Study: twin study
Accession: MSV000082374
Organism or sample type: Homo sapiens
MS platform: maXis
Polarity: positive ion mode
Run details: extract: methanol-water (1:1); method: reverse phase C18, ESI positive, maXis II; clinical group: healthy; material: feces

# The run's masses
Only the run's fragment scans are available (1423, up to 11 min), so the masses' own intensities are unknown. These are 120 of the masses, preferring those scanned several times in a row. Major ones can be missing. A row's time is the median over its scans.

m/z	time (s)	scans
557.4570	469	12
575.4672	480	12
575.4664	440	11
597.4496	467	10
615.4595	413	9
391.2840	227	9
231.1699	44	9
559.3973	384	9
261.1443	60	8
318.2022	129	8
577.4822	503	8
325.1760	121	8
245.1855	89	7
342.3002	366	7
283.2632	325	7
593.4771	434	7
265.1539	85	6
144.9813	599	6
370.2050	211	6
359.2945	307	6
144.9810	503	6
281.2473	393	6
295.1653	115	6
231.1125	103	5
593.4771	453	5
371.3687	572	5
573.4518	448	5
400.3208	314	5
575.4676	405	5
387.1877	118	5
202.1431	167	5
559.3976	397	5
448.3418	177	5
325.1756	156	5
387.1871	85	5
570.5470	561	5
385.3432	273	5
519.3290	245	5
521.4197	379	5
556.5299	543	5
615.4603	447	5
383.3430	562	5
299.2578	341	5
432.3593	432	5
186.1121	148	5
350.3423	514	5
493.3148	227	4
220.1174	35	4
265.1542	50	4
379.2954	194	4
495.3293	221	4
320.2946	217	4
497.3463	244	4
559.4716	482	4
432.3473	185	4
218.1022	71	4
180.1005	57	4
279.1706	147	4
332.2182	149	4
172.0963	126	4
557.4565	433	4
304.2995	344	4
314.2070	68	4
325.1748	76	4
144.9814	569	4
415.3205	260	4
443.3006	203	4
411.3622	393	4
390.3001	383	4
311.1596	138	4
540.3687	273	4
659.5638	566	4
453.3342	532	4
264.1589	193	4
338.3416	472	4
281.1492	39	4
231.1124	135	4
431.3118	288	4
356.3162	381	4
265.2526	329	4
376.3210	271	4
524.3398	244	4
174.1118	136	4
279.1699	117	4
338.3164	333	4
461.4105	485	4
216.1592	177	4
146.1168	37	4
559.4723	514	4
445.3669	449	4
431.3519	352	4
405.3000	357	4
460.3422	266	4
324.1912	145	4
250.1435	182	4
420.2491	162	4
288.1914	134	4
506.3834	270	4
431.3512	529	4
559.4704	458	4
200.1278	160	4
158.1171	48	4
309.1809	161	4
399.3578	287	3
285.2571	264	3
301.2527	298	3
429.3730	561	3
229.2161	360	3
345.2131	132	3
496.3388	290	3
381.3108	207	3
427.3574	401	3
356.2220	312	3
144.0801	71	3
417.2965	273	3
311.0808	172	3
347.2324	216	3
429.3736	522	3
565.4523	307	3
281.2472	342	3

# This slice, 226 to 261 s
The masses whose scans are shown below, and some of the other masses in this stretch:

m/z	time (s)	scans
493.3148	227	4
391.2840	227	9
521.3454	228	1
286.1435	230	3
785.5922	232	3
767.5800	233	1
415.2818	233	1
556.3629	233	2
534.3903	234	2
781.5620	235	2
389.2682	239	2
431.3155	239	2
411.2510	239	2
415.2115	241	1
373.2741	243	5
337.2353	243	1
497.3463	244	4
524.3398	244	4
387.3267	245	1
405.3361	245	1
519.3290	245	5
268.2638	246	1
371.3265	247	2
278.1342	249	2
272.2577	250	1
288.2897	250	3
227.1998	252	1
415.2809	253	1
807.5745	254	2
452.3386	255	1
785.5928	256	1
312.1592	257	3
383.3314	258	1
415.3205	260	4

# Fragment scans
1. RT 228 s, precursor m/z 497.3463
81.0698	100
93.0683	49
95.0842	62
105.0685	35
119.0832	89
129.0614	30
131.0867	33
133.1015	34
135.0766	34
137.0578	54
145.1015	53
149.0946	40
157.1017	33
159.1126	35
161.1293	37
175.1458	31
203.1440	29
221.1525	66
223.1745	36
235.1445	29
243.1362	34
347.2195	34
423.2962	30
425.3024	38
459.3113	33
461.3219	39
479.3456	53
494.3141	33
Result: Composition C28H49O7+; not identified further.

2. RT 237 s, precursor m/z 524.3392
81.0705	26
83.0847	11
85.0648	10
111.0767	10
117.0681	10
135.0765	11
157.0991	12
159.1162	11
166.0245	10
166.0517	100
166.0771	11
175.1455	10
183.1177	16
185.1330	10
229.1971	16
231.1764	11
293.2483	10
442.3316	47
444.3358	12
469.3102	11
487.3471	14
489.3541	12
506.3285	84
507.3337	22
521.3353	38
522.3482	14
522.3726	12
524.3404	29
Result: Composition C29H50NO5S+; not identified further.
Fragment ions: 524.3404 precursor; 506.3285 C29H48NO4S+ (H2O lost); 442.3316 C25H48NO3S+ (C4H2O2 lost); 231.1764 C13H27OS+; 229.1971 C14H29S+; 166.0771 C13H10+•; 166.0517 C5H12NO3S+; 166.0245 C8H6O4+•; 159.1162 C12H15+; 85.0648 C5H9O+; 83.0847 C6H11+

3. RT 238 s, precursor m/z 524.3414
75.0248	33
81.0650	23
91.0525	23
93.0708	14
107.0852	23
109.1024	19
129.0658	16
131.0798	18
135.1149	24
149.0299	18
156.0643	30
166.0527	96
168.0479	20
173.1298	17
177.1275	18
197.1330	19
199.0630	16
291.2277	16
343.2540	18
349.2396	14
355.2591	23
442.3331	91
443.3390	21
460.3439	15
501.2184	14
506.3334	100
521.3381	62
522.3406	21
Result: Composition C29H50NO5S+; not identified further. This scan alone may not settle the call.

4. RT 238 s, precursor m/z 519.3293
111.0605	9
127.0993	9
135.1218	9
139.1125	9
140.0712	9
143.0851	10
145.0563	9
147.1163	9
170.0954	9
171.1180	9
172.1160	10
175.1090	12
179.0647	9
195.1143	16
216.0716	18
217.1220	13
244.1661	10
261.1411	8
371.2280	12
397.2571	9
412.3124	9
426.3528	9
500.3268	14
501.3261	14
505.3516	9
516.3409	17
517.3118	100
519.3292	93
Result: Best ion formula, uncertain: C28H48NaO7+.

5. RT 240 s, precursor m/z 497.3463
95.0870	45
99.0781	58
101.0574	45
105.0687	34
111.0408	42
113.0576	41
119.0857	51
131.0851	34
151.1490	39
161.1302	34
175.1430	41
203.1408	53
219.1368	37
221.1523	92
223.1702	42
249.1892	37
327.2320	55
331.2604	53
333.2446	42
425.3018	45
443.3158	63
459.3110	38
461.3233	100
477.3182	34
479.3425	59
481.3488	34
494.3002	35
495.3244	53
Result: Best ion formula, uncertain: C28H49O7+.

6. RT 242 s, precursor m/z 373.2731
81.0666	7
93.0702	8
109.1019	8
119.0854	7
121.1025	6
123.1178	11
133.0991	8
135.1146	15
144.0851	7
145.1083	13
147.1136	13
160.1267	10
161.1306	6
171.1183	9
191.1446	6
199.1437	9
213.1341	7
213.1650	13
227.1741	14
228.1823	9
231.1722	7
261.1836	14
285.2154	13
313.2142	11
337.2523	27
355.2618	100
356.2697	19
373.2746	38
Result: Composition C24H37O3+; not identified further.
Fragment ions: 373.2746 precursor; 356.2697 C24H36O2+•; 355.2618 C24H35O2+ (H2O lost); 313.2142 C21H29O2+ (C3H8O lost); 261.1836 C17H25O2+; 231.1722 C16H23O+; 161.1306 C12H17+; 119.0854 C9H11+; 93.0702 C7H9+

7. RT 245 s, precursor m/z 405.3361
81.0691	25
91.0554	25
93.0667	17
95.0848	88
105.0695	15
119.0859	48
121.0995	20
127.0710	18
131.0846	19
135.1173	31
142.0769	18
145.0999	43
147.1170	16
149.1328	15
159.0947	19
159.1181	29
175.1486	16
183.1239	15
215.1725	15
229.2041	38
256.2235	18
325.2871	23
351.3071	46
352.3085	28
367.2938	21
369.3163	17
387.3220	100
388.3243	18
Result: Composition C26H45O3+; not identified further.

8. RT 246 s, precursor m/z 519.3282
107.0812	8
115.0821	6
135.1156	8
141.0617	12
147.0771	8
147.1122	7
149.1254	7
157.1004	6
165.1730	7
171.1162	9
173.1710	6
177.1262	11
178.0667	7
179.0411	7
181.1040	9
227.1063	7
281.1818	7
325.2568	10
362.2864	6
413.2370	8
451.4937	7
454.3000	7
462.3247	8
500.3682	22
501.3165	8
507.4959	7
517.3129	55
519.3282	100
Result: Best ion formula, uncertain: C28H48NaO7+. Another ion of the same compound would help confirm this.

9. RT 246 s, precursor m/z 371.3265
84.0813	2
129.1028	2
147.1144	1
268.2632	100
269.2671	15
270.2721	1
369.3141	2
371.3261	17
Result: Composition C21H43N2O3+; not identified further.

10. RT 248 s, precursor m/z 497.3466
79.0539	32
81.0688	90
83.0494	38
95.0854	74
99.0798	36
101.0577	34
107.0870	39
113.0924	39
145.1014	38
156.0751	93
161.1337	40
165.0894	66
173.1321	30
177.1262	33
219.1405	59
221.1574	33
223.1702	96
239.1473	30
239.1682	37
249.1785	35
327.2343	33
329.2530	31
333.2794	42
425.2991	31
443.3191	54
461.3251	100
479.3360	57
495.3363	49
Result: Composition C28H49O7+; not identified further.

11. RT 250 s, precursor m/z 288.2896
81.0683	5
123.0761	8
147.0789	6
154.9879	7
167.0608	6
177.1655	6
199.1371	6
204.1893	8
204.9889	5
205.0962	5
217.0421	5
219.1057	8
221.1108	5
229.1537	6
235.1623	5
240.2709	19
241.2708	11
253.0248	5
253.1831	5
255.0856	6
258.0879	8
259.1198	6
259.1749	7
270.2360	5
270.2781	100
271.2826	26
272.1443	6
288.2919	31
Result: Ion C17H38NO2+, likely [M+H]+ of C17H37NO2; structure open.
Fragment ions: 270.2781 C17H36NO+ (H2O lost)

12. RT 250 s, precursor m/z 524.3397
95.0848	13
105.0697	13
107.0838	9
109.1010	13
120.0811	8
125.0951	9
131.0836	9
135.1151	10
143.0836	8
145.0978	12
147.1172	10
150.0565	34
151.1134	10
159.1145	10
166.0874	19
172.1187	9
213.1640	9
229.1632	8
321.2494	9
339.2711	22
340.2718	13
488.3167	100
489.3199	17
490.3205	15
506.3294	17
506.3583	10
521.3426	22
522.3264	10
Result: Tentatively Met-DCA, CSCCC(NC(=O)CCC(C)C1CCC2C3CCC4CC(O)CCC4(C)C3CC(O)C12C)C(=O)O or a related isomer (C29H49NO5S, [M+H]+).
Fragment ions: 488.3167 C29H46NO3S+ (2 H2O lost); 150.0565 C5H12NO2S+; 135.1151 C10H15+; 125.0951 C8H13O+; 109.1010 C8H13+; 105.0697 C8H9+; 95.0848 C7H11+
Structure candidates for C29H49NO5S [M+H]+, most likely first: Met-DCA, CSCCC(NC(=O)CCC(C)C1CCC2C3CCC4CC(O)CCC4(C)C3CC(O)C12C)C(=O)O 0.10; Met-CDCA, CSCCC(NC(=O)CCC(C)C1CCC2C3C(O)CC4CC(O)CCC4(C)C3CCC12C)C(=O)O 0.03; not listed 0.87

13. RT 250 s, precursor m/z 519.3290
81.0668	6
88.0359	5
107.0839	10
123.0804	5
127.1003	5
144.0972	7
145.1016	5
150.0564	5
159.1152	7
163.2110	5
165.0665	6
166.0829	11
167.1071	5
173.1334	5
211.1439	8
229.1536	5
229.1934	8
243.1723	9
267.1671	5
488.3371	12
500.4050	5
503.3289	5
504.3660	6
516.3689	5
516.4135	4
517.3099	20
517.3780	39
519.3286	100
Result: Composition C28H48NaO7+; not identified further. Another ion of the same compound would help confirm this.

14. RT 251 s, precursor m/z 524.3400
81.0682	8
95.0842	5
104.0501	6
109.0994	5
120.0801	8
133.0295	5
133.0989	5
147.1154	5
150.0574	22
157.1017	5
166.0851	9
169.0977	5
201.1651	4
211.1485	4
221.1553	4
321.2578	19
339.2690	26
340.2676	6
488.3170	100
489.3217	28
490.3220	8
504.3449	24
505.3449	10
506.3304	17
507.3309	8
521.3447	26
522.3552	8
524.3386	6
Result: Composition C29H50NO5S+; not identified further. Class: Steroids and steroid derivatives.
Fragment ions: 524.3386 precursor; 488.3170 C29H46NO3S+ (2 H2O lost); 339.2690 C21H39OS+; 221.1553 C11H25O2S+; 201.1651 C12H25S+; 166.0851 C9H12NO2+; 150.0574 C5H12NO2S+; 147.1154 C11H15+; 120.0801 C8H10N+; 95.0842 C7H11+
Structure candidates for C29H49NO5S [M+H]+, most likely first: Met-CDCA, CSCCC(NC(=O)CCC(C)C1CCC2C3C(O)CC4CC(O)CCC4(C)C3CCC12C)C(=O)O 0.21; Met-DCA, CSCCC(NC(=O)CCC(C)C1CCC2C3CCC4CC(O)CCC4(C)C3CC(O)C12C)C(=O)O 0.13; not listed 0.66

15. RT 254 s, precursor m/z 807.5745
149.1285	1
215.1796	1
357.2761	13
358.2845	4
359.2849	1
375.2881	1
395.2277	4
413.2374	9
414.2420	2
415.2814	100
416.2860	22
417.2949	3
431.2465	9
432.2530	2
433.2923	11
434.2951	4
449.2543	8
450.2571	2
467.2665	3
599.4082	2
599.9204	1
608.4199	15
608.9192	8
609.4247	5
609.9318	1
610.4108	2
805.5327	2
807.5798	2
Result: Composition C48H80NaO8+; not identified further.
Fragment ions: 433.2923 C26H41O5+; 415.2814 C26H39O4+; 357.2761 C24H37O2+

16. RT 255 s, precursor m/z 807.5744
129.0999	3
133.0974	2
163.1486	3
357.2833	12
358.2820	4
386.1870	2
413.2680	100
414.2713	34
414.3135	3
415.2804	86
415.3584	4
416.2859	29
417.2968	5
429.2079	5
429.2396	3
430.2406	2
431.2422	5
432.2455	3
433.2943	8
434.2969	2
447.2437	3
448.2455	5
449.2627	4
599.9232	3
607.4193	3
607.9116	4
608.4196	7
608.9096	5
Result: Composition C48H80NaO8+; not identified further.

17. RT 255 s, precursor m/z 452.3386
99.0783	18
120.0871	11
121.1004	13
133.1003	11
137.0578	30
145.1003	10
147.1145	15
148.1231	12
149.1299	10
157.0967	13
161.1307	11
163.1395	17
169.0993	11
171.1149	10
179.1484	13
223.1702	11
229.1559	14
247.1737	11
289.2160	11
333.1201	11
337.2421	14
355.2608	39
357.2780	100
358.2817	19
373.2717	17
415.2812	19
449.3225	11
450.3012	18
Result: Best ion formula, uncertain: C26H46NO5+. This scan alone may not settle the call.

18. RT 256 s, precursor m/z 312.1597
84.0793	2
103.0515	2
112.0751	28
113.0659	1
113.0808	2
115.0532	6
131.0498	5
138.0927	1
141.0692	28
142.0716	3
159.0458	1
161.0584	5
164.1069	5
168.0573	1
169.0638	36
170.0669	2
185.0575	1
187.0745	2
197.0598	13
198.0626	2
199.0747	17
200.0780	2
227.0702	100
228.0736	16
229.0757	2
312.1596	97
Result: Small ions: 141.0692 C11H9+, 115.0532 C9H7+, 112.0751 C6H10NO+. Ranked ion formulas (unconfirmed): C14H27NNaO3S+, score 0.09. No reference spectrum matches.

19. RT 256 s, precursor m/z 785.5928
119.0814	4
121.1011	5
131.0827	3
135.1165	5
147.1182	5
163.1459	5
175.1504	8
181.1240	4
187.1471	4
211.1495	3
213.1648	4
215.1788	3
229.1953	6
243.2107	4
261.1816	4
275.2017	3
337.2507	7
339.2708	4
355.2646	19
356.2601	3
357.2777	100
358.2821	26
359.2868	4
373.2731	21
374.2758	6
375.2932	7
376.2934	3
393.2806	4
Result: Composition C48H81O8+; not identified further. This scan alone may not settle the call.
Fragment ions: 357.2777 C24H37O2+; 337.2507 C24H33O+; 187.1471 C14H19+; 135.1165 C10H15+; 121.1011 C9H13+

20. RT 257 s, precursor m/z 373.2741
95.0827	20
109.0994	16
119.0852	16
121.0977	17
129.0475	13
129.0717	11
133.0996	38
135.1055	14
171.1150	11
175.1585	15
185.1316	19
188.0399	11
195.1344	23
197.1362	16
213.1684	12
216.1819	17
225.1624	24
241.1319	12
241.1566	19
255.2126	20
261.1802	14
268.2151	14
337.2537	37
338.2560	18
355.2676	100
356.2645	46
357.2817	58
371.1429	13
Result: Composition C24H37O3+; not identified further. This scan alone may not settle the call.

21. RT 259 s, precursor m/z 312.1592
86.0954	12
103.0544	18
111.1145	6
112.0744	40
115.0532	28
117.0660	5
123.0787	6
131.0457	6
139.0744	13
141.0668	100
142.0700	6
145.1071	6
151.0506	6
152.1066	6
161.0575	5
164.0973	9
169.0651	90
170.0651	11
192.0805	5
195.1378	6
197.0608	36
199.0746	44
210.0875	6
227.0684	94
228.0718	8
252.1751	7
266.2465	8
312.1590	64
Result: Composition C19H22NO3+; not identified further. This scan alone may not settle the call.
Fragment ions: 312.1590 precursor; 227.0684 C14H11O3+ (C5H11N lost); 199.0746 C13H11O2+; 192.0805 C14H10N+; 152.1066 C9H14NO+; 139.0744 C8H11O2+; 123.0787 C8H11O+; 115.0532 C9H7+; 112.0744 C6H10NO+; 103.0544 C8H7+; 86.0954 C5H12N+

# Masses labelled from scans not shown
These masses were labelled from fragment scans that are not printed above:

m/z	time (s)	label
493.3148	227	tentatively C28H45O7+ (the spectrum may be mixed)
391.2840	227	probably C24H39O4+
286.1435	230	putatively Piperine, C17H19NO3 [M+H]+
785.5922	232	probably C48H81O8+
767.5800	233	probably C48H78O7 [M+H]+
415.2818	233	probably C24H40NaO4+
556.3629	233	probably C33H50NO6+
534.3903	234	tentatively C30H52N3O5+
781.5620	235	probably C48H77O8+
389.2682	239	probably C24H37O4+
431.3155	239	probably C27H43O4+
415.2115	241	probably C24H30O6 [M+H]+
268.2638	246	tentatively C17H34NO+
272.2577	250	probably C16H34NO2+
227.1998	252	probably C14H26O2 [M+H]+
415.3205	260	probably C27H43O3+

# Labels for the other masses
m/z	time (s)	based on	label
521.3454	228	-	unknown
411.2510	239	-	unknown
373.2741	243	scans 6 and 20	C24H37O3+
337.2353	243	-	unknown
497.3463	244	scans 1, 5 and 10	probably C28H49O7+
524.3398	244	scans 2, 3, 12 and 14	tentatively Met-DCA or an isomer, C29H49NO5S [M+H]+
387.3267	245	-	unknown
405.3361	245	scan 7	probably C26H45O3+
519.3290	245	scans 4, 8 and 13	tentatively C28H48NaO7+
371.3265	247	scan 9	probably C21H43N2O3+
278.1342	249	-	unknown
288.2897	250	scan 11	probably C17H37NO2 [M+H]+
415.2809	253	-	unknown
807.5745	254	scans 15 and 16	C48H80NaO8+
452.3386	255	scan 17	tentatively C26H46NO5+
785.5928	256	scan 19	probably C48H81O8+
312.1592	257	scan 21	probably C19H22NO3+
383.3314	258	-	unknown